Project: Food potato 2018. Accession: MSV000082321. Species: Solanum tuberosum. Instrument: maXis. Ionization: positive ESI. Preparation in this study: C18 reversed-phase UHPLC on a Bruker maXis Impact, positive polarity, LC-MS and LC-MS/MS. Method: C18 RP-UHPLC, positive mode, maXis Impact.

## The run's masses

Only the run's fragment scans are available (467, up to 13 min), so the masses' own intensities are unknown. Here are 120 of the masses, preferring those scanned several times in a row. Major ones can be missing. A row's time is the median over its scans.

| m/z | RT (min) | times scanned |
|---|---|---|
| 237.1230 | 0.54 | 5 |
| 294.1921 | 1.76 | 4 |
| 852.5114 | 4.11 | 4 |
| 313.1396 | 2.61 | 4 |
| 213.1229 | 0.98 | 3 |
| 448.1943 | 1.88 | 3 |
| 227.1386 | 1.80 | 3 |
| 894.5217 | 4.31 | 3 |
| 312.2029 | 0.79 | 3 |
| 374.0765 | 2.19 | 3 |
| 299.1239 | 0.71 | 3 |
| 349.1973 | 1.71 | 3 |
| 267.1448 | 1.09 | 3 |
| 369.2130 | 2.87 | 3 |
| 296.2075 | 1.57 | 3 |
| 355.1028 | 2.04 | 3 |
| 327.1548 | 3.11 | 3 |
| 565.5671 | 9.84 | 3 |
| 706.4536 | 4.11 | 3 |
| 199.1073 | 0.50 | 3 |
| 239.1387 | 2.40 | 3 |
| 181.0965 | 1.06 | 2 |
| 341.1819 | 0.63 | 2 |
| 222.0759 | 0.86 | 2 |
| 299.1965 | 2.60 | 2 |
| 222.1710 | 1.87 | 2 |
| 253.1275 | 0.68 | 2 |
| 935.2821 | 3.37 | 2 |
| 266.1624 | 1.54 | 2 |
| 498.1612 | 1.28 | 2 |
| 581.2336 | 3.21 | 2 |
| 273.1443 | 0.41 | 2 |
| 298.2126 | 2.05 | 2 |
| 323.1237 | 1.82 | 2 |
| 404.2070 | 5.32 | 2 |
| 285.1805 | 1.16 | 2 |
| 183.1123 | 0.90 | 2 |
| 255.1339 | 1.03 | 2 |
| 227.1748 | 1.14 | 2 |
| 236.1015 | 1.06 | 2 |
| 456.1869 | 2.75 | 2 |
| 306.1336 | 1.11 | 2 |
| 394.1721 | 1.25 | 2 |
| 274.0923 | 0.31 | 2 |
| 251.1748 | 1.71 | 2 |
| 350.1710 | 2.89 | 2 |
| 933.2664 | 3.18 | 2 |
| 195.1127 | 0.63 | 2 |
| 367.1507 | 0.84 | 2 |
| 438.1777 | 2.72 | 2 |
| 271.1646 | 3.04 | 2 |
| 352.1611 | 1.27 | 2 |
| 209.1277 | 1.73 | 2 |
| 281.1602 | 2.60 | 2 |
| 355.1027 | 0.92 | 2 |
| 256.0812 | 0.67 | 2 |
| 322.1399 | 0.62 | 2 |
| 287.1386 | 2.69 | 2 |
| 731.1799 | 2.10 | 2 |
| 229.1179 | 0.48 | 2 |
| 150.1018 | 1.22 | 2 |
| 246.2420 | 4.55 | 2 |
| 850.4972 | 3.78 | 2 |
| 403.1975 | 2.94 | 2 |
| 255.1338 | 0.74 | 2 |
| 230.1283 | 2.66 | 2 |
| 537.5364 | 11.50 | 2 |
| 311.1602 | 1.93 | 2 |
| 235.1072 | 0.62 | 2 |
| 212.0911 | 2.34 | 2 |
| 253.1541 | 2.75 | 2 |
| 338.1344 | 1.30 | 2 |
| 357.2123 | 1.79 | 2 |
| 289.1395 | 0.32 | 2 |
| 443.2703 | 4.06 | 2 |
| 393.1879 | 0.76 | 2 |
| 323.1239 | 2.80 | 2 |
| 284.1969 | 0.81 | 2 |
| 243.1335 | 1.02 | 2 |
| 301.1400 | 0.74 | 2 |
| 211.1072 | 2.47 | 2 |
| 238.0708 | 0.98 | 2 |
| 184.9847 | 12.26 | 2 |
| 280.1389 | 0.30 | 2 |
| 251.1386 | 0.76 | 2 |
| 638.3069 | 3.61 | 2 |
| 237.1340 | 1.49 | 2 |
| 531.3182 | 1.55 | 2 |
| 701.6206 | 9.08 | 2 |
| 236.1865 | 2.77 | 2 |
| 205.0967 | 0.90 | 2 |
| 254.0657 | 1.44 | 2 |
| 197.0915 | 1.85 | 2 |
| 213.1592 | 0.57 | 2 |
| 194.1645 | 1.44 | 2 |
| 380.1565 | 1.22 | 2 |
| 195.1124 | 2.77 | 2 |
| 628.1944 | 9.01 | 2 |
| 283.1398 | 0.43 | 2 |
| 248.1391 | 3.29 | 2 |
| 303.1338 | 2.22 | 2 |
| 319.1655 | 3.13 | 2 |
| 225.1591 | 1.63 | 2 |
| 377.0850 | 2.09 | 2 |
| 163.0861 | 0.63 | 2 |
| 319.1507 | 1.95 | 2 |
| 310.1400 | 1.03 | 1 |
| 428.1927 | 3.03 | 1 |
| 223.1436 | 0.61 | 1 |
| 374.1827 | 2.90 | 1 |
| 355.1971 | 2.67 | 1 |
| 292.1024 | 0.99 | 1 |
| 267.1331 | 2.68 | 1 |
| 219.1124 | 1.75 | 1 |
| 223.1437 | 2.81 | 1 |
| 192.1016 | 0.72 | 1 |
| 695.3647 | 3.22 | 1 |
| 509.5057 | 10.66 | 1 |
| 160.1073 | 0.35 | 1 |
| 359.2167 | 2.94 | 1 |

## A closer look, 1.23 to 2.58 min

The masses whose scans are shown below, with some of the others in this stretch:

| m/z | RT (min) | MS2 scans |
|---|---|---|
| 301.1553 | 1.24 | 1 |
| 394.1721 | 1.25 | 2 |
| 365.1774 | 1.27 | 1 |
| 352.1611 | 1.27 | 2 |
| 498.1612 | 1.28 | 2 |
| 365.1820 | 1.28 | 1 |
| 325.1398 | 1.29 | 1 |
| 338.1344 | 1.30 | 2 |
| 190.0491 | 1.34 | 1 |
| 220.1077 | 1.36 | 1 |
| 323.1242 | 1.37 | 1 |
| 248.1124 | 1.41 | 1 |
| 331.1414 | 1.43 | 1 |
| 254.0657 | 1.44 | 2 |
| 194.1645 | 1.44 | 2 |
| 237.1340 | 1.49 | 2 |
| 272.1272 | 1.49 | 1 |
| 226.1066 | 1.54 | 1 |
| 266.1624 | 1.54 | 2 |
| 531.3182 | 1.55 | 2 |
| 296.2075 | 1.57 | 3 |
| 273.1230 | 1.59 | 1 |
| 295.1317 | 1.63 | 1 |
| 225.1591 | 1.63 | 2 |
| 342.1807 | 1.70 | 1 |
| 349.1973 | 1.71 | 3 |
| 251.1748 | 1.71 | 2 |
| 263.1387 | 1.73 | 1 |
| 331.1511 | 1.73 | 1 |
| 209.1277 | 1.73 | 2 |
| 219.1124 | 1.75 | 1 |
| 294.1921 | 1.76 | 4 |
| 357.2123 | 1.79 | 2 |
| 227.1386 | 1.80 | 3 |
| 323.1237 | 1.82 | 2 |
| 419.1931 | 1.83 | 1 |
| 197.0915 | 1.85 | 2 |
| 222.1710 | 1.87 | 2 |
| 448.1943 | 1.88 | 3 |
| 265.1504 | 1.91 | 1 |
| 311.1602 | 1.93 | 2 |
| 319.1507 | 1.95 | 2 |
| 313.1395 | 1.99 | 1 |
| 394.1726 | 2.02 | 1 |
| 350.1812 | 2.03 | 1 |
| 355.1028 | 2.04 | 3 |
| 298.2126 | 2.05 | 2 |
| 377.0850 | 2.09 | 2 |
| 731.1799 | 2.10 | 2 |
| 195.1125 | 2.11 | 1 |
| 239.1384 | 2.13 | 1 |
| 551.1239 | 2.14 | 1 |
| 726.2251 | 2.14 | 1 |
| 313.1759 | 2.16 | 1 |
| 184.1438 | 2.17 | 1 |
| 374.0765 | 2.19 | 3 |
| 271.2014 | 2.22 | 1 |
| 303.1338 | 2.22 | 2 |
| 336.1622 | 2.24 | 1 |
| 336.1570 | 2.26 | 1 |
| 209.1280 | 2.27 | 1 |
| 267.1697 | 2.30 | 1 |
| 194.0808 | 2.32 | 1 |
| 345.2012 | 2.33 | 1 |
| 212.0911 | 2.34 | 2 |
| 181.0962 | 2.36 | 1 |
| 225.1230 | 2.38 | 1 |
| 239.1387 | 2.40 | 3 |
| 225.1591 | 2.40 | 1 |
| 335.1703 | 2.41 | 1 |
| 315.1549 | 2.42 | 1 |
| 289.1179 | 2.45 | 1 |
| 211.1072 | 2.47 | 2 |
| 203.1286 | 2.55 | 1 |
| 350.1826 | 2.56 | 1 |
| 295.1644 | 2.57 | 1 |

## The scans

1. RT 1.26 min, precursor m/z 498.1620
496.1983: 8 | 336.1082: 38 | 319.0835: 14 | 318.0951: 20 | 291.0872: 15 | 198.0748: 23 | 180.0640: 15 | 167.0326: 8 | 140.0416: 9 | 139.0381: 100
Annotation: Ion C22H28NO12+, likely [M+H]+ of C22H27NO12; structure open. Estimated probability 0.90. Class: Flavonoids.
Fragment ions:
336.1082 C16H18NO7+
319.0835 C9H19O12+
318.0951 C16H16NO6+
198.0748 C9H12NO4+
180.0640 C9H10NO3+
167.0326 C8H7O4+
139.0381 C7H7O3+

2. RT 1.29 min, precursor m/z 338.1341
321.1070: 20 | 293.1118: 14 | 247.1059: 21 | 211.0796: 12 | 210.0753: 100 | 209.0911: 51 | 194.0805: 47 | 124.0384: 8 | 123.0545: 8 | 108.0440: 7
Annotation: The ion is C15H20N3O6+. Estimated probability 0.97. Class: Carboxylic acids and derivatives.
Fragment ions:
321.1070 C15H17N2O6+
293.1118 C14H17N2O5+
247.1059 C13H15N2O3+
210.0753 C10H12NO4+
209.0911 C10H13N2O3+
194.0805 C10H12NO3+
124.0384 C6H6NO2+
123.0545 C6H7N2O+
108.0440 C6H6NO+

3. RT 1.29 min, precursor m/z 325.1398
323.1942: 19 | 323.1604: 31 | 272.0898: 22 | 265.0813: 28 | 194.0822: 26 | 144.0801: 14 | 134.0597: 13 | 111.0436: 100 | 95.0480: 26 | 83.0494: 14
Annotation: Low-mass fragments fit 144.0801 C10H10N+, 83.0494 C5H7O+. No formula scored well. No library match.

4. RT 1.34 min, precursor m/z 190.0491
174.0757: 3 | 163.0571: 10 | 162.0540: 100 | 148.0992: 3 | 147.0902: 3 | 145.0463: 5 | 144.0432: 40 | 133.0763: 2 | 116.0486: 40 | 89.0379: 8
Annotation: Level 3: C10H7NO3 | [M+H]+ | Kynurenic acid or isomer | O=C(O)c1cc(=O)c2ccccc2[nH]1 Could also be 1-oxo-1,2-dihydroisoquinoline-3-carboxylic acid (O=C(O)c1cc2ccccc2c(=O)[nH]1).
Fragment ions:
162.0540 C9H8NO2+
144.0432 C9H6NO+
116.0486 C8H6N+
89.0379 C7H5+

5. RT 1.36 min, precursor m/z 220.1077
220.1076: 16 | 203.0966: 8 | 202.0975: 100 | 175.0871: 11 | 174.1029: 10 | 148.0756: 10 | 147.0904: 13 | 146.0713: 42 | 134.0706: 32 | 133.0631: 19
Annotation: Ion C11H14N3O2+, likely [M+H]+ of C11H13N3O2; structure open. Estimated probability 0.98.
Fragment ions:
220.1076 precursor
202.0975 C11H12N3O+
174.1029 C10H12N3+
146.0713 C8H8N3+
134.0706 C7H8N3+
133.0631 C9H9O+

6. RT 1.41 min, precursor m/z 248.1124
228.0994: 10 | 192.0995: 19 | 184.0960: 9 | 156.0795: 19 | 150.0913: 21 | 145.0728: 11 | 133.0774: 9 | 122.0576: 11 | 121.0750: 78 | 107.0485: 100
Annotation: Low-mass fragments fit 121.0750 C7H9N2+. No formula scored well. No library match.

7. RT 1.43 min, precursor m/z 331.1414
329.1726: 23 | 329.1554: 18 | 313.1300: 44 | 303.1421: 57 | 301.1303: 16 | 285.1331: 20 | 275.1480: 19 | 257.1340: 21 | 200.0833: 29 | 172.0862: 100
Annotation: Best ion formula, uncertain: C16H19N4O4+. A better scan would help confirm this. Estimated probability 0.61.
Fragment ions:
313.1300 C16H17N4O3+
303.1421 C15H19N4O3+
285.1331 C15H17N4O2+
275.1480 C14H19N4O2+
200.0833 C13H12O2+•
172.0862 C10H10N3+

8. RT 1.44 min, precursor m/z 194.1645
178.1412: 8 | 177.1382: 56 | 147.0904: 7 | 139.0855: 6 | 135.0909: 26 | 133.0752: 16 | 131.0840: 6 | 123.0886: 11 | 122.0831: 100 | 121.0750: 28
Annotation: Ion C11H20N3+, likely [M+H]+ of C11H19N3; structure open. Estimated probability 0.97.
Fragment ions:
177.1382 C11H17N2+
135.0909 C8H11N2+
122.0831 C7H10N2+•
121.0750 C7H9N2+

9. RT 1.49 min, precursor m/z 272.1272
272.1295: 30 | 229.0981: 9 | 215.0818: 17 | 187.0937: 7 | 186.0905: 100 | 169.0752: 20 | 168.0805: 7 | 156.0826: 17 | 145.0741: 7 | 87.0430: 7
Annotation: Best ion formula, uncertain: C16H18NO3+. Estimated probability 0.69.
Fragment ions:
272.1295 precursor
186.0905 C12H12NO+
168.0805 C12H10N+
87.0430 C4H7O2+

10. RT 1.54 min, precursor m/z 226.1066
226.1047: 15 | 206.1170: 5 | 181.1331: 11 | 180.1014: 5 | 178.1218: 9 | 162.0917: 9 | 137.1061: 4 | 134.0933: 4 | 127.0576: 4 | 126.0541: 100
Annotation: Best ion formula, uncertain: C11H16NO4+. Estimated probability 0.63.
Fragment ions:
226.1047 precursor
180.1014 C10H14NO2+
162.0917 C10H12NO+
126.0541 C6H8NO2+

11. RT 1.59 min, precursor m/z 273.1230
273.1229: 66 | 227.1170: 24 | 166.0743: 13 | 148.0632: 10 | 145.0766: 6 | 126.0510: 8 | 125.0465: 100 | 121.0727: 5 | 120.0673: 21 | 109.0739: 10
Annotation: Ion C15H17N2O3+, likely [M+H]+ of C15H16N2O3; structure open. Estimated probability 0.94.
Fragment ions:
273.1229 precursor
227.1170 C14H15N2O+
125.0465 C6H7NO2+•
120.0673 C7H8N2+•

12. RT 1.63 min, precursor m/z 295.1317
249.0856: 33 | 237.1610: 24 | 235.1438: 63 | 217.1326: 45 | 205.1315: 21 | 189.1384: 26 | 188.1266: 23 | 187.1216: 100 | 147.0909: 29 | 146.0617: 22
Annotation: No formula scored well. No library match.

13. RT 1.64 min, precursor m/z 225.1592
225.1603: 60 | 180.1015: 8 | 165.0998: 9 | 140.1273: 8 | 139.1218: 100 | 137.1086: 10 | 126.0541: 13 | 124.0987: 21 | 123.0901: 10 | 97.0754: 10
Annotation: Ion C12H21N2O2+, likely [M+H]+ of C12H20N2O2; structure open. Estimated probability 0.93.
Fragment ions:
225.1603 precursor
180.1015 C10H14NO2+
139.1218 C8H15N2+
126.0541 C6H8NO2+
123.0901 C7H11N2+
97.0754 C5H9N2+

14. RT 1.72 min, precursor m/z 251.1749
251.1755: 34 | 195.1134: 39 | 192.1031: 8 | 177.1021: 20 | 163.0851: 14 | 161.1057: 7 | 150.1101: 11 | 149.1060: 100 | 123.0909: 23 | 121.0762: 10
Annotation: Ion C14H23N2O2+, likely [M+H]+ of C14H22N2O2; structure open. Estimated probability 0.85.
Fragment ions:
251.1755 precursor
177.1021 C10H13N2O+
163.0851 C9H11N2O+
161.1057 C10H13N2+
149.1060 C9H13N2+
123.0909 C7H11N2+
121.0762 C7H9N2+
Chance of each structure for C14H22N2O2 [M+H]+:
4-[6-(dimethylamino)-3-pyridinyl]-2,2-dimethyloxan-4-ol, CN(C)c1ccc(C2(O)CCOC(C)(C)C2)cn1 0.13
not listed 0.87

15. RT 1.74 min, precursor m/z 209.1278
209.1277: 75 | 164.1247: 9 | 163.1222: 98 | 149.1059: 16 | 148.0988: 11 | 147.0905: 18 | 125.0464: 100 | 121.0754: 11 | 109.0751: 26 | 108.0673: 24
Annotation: The ion is C11H17N2O2+. Estimated probability 0.99. Class: Carboxylic acids and derivatives.
Fragment ions:
209.1277 precursor
163.1222 C10H15N2+
149.1059 C9H13N2+
148.0988 C9H12N2+•
125.0464 C6H7NO2+•
121.0754 C7H9N2+
109.0751 C6H9N2+
108.0673 C6H8N2+•

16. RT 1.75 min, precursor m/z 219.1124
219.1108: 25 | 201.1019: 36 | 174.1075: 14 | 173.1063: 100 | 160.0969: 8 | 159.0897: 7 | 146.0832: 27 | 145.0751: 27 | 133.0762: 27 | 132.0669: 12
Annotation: Ion C12H15N2O2+, likely [M+H]+ of C12H14N2O2; structure open. Estimated probability 0.94. Class: Benzimidazoles.
Fragment ions:
201.1019 C12H13N2O+
173.1063 C11H13N2+
159.0897 C10H11N2+
146.0832 C9H10N2+•
145.0751 C9H9N2+
133.0762 C8H9N2+
132.0669 C8H8N2+•
Chance of each structure for C12H14N2O2 [M+H]+:
4-(1-methylbenzimidazol-2-yl)butanoic acid, Cn1c(CCCC(=O)O)nc2ccccc21 0.29
2-hydroxy-2-methyl-3-(1-methylbenzimidazol-2-yl)propanal, Cn1c(CC(C)(O)C=O)nc2ccccc21 0.05
not listed 0.66

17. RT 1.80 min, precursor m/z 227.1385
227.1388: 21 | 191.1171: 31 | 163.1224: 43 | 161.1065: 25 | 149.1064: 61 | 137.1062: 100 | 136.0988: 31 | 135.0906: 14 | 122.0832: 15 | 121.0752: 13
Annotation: Ion C11H19N2O3+, likely [M+H]+ of C11H18N2O3; structure open. Estimated probability 1.00. Class: Diazines.
Fragment ions:
227.1388 precursor
191.1171 C11H15N2O+
163.1224 C10H15N2+
161.1065 C10H13N2+
149.1064 C9H13N2+
137.1062 C8H13N2+
136.0988 C8H12N2+•
135.0906 C8H11N2+
122.0832 C7H10N2+•
121.0752 C7H9N2+

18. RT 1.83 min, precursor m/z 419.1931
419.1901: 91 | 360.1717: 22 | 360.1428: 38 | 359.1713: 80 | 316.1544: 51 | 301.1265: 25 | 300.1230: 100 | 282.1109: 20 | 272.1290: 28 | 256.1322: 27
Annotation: Losses from the precursor: C2H4O2 to 359.1713. Formula candidates: C20H27N4O6+ 0.49. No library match.

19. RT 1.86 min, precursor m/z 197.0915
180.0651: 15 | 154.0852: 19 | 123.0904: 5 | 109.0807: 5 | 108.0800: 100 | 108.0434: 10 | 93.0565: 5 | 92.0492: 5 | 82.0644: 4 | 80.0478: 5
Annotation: Ion C9H13N2O3+, likely [M+H]+ of C9H12N2O3; structure open. Estimated probability 0.97.
Fragment ions:
180.0651 C9H10NO3+
154.0852 C8H12NO2+
123.0904 C7H11N2+
108.0800 C7H10N+
108.0434 C6H6NO+
92.0492 C6H6N+
82.0644 C5H8N+

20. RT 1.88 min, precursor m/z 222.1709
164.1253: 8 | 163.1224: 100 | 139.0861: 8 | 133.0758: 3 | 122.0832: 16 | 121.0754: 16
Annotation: Ion C11H20N5+, likely [M+H]+ of C11H19N5; structure open. Estimated probability 0.99. Class: Diazines.
Fragment ions:
163.1224 C10H15N2+
122.0832 C7H10N2+•
121.0754 C7H9N2+

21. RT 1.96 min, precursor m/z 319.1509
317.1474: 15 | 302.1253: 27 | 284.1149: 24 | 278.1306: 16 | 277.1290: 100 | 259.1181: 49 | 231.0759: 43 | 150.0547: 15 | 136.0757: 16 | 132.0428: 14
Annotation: Best ion formula, uncertain: C14H19N6O3+. A better scan would help confirm this. Estimated probability 0.75.
Fragment ions:
302.1253 C14H16N5O3+
277.1290 C13H17N4O3+
259.1181 C13H15N4O2+
231.0759 C12H11N2O3+
150.0547 C8H8NO2+
136.0757 C8H10NO+
132.0428 C8H6NO+

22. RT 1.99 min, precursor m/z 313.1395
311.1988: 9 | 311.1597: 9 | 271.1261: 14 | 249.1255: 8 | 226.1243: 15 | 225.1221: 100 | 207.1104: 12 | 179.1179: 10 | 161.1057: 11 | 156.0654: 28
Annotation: Ion C14H21N2O6+, likely [M+H]+ of C14H20N2O6; structure open. A better scan would help confirm this. Estimated probability 0.71.
Fragment ions:
271.1261 C12H19N2O5+
225.1221 C11H17N2O3+
207.1104 C11H15N2O2+
179.1179 C10H15N2O+
161.1057 C10H13N2+
156.0654 C7H10NO3+

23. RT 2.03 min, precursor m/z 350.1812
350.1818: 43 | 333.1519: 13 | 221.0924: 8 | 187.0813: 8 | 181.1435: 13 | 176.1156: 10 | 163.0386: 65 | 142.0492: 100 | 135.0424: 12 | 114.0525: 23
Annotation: Losses from the precursor: NH3 to 333.1519. Low-mass fragments fit 142.0492 C6H8NO3+. No formula scored well. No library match.

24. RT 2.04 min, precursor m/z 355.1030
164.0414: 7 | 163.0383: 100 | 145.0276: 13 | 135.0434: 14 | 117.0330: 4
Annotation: Neutral formula C16H18O9 ([M+H]+); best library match Chlorogenic Acid, SMILES O=C(C=Cc1ccc(O)c(O)c1)OC1CC(O)(C(=O)O)CC(O)C1O. Alternative with the same formula: Cryptochlorogenic acid (O=C(C=Cc1ccc(O)c(O)c1)OC1C(O)CC(O)(C(=O)O)CC1O).
Fragment ions:
163.0383 C9H7O3+
145.0276 C9H5O2+
135.0434 C8H7O2+
117.0330 C8H5O+

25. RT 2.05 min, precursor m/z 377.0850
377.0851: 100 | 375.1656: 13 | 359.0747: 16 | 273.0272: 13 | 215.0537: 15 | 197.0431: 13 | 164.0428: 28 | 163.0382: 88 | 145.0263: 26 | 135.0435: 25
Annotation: Elutes with scan 24, and the two masses fit one molecule, C16H18O9, as [M+H]+ there and [M+Na]+ here. Tentatively Chlorogenic Acid, O=C(C=Cc1ccc(O)c(O)c1)OC1CC(O)(C(=O)O)CC(O)C1O (C16H18O9, [M+Na]+). Estimated probability 0.53.
Fragment ions:
377.0851 precursor
215.0537 C9H11O6+
197.0431 C9H9O5+
163.0382 C9H7O3+
145.0263 C7H6NaO2+
135.0435 C8H7O2+
Chance of each structure for C16H18O9 [M+Na]+:
Chlorogenic Acid, O=C(C=Cc1ccc(O)c(O)c1)OC1CC(O)(C(=O)O)CC(O)C1O 0.53
Cryptochlorogenic acid, O=C(C=Cc1ccc(O)c(O)c1)OC1C(O)CC(O)(C(=O)O)CC1O 0.13
1-Caffeoylquinic acid, O=C(C=Cc1ccc(O)c(O)c1)OC1(C(=O)O)CC(O)C(O)C(O)C1 0.05
not listed 0.29

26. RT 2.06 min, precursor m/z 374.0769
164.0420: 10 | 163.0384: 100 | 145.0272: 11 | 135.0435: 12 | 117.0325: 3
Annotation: Formula candidates: C20H12N3O5+ 0.37. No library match.

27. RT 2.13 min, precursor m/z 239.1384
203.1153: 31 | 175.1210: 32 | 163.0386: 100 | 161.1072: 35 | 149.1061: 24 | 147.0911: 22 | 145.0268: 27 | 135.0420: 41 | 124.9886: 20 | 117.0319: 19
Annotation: Ion C12H19N2O3+, likely [M+H]+ of C12H18N2O3; structure open. Some main peaks are unassigned, so the spectrum may be mixed.

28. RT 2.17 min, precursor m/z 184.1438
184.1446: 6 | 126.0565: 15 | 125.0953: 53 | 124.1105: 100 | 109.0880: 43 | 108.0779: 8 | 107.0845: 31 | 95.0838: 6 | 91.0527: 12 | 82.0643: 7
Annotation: Best ion formula, uncertain: C9H18N3O+. Estimated probability 0.51.
Fragment ions:
184.1446 precursor
125.0953 C8H13O+
124.1105 C8H14N+
107.0845 C8H11+
91.0527 C7H7+
82.0643 C5H8N+

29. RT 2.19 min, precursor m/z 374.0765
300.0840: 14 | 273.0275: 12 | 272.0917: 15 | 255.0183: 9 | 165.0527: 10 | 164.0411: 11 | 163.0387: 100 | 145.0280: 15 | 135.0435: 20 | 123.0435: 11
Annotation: Likely calcium adduct ion: CaC13H20NO9+. Estimated probability 0.59.

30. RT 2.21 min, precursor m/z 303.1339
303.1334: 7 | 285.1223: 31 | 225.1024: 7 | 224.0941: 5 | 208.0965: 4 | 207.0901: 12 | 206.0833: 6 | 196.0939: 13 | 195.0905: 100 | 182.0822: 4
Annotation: Tentatively Aspergillspin B, OCC(O)C(O)CC(O)c1nccc2c1[nH]c1ccccc12 (C16H18N2O4, [M+H]+). Estimated probability 0.62. Class: Harmala alkaloids.
Fragment ions:
303.1334 precursor
285.1223 C16H17N2O3+
225.1024 C14H13N2O+
208.0965 C11H14NO3+
207.0901 C14H11N2+
195.0905 C13H11N2+
Chance of each structure for C16H18N2O4 [M+H]+:
Aspergillspin B, OCC(O)C(O)CC(O)c1nccc2c1[nH]c1ccccc12 0.62
not listed 0.38

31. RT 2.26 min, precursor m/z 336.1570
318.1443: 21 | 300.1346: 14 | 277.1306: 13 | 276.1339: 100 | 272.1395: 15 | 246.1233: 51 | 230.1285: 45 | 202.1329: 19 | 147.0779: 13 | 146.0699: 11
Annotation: Losses from the precursor: H2O to 318.1443, 2 H2O to 300.1346, C2H4O2 to 276.1339, CH2O2 + H2O to 272.1395. Low-mass fragments fit 146.0699 C8H8N3+. Formula candidates: C16H22N3O5+ 0.27; C19H23NNaO3+ 0.10. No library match.

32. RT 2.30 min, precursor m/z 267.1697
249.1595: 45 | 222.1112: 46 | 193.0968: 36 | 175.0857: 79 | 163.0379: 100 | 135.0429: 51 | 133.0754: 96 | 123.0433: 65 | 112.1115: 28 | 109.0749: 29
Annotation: Losses from the precursor: C2H7N to 222.1112. Formula candidates: C14H23N2O3+ 0.87. Under C14H23N2O3+: peaks explained: 249.1595 C14H21N2O2+, 222.1112 C12H16NO3+, 193.0968 C10H13N2O2+, 135.0429 C8H7O2+, 133.0754 C8H9N2+, 123.0433 C7H7O2+, 112.1115 C7H14N+, 109.0749 C6H9N2+. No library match.

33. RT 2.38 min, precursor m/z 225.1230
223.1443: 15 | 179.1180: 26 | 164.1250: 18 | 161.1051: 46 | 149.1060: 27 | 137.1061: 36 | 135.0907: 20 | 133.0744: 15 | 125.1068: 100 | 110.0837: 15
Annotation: Ion C11H17N2O3+, likely [M+H]+ of C11H16N2O3; structure open. Estimated probability 0.85.
Fragment ions:
179.1180 C10H15N2O+
149.1060 C9H13N2+
137.1061 C8H13N2+
135.0907 C8H11N2+
133.0744 C8H9N2+
125.1068 C7H13N2+

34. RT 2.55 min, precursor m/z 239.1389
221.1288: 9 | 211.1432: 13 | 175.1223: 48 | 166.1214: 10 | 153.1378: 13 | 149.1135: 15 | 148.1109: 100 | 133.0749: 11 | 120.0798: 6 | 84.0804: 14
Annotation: Ion C12H19N2O3+, likely [M+H]+ of C12H18N2O3; structure open. Estimated probability 0.79.
Fragment ions:
221.1288 C12H17N2O2+
211.1432 C11H19N2O2+
175.1223 C11H15N2+
166.1214 C10H16NO+
153.1378 C9H17N2+
148.1109 C10H14N+
133.0749 C8H9N2+
120.0798 C8H10N+
84.0804 C5H10N+

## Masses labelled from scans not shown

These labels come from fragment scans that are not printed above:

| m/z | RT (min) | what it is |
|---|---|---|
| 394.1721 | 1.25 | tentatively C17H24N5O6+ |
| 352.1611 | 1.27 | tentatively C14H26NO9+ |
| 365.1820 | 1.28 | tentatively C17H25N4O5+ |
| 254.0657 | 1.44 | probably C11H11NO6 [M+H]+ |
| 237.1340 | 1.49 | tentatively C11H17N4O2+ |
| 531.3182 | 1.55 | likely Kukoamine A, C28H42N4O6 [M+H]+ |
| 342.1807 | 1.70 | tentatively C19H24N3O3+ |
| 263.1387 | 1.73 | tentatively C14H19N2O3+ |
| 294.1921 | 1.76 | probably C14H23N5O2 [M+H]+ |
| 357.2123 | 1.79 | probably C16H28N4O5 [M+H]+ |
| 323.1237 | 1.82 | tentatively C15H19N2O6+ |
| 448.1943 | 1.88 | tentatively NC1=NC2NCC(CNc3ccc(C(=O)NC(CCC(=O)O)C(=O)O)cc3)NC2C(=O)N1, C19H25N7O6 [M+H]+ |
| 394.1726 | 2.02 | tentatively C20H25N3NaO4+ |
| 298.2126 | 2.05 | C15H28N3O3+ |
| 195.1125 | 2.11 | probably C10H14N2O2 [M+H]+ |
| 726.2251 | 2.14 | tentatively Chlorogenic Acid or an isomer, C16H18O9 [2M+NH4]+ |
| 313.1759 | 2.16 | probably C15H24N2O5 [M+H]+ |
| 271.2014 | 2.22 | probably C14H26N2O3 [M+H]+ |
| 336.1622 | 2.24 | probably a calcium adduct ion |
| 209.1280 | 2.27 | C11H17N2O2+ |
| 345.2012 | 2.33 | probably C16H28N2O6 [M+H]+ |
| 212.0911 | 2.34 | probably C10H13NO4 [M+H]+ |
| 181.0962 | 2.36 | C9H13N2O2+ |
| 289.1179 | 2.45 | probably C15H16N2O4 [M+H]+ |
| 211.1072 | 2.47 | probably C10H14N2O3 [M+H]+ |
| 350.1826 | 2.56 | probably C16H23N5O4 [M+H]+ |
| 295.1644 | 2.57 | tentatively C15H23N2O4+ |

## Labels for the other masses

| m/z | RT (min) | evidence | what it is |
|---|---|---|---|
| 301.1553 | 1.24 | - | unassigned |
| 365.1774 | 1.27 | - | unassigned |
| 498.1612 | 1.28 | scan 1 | probably C22H27NO12 [M+H]+ |
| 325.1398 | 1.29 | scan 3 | unassigned |
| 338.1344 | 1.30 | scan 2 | C15H20N3O6+ |
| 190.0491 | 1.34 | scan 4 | tentatively Kynurenic acid or an isomer, C10H7NO3 [M+H]+ |
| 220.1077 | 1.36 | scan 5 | probably C11H13N3O2 [M+H]+ |
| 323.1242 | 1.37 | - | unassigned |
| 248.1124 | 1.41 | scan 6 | unassigned |
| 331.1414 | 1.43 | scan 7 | tentatively C16H19N4O4+ |
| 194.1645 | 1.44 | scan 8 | probably C11H19N3 [M+H]+ |
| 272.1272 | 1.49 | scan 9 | tentatively C16H18NO3+ |
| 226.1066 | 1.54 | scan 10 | tentatively C11H16NO4+ |
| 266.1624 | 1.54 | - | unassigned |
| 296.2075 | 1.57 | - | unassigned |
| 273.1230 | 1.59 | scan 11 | probably C15H16N2O3 [M+H]+ |
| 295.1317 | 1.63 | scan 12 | unassigned |
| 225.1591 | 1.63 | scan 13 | probably C12H20N2O2 [M+H]+ |
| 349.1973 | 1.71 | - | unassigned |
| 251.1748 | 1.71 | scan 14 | probably C14H22N2O2 [M+H]+ |
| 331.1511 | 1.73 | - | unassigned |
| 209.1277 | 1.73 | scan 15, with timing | probably [M+H-H2O]+ of the molecule that gives 227.1386 (C11H18N2O3) |
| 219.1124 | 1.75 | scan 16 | probably C12H14N2O2 [M+H]+ |
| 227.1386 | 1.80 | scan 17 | probably C11H18N2O3 [M+H]+ |
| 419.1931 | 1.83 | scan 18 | unassigned |
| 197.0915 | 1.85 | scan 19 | probably C9H12N2O3 [M+H]+ |
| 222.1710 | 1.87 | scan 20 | probably C11H19N5 [M+H]+ |
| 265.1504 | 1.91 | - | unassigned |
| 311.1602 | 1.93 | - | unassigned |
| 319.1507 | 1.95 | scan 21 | tentatively C14H19N6O3+ |
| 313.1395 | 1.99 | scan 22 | probably C14H20N2O6 [M+H]+ |
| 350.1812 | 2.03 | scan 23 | unassigned |
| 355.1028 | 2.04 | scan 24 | putatively Chlorogenic Acid or an isomer, C16H18O9 [M+H]+ |
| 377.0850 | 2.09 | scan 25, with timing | probably [M+Na]+ of the molecule that gives 355.1028 (putatively Chlorogenic Acid or an isomer) |
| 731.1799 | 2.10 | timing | probably [2M+Na]+ of the molecule that gives 355.1028 (putatively Chlorogenic Acid or an isomer) |
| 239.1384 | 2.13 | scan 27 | probably C12H18N2O3 [M+H]+ (the spectrum may be mixed) |
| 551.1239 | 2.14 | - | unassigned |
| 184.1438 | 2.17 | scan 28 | tentatively C9H18N3O+ |
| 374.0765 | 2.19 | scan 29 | probably a calcium adduct ion |
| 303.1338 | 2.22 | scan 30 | tentatively Aspergillspin B, C16H18N2O4 [M+H]+ |
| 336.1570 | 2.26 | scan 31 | unassigned |
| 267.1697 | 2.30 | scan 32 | unassigned |
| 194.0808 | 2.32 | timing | probably [M+H-H2O]+ of the molecule that gives 212.0911 (C10H13NO4) |
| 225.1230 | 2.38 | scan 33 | probably C11H16N2O3 [M+H]+ |
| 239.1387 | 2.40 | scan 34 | probably C12H18N2O3 [M+H]+ |
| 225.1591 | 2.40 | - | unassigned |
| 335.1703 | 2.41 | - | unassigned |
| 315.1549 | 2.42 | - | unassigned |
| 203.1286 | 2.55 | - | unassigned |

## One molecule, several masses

- At 1.80 min, 2 masses probably come from one molecule, C11H18N2O3: 227.1386 [M+H]+ and 209.1277 [M+H-H2O]+.
- At 2.04 min, 3 masses probably come from one molecule, putatively Chlorogenic Acid or an isomer (C16H18O9): 355.1028 [M+H]+, 377.0850 [M+Na]+ and 731.1799 [2M+Na]+.
- At 2.34 min, 2 masses probably come from one molecule, C10H13NO4: 212.0911 [M+H]+ and 194.0808 [M+H-H2O]+.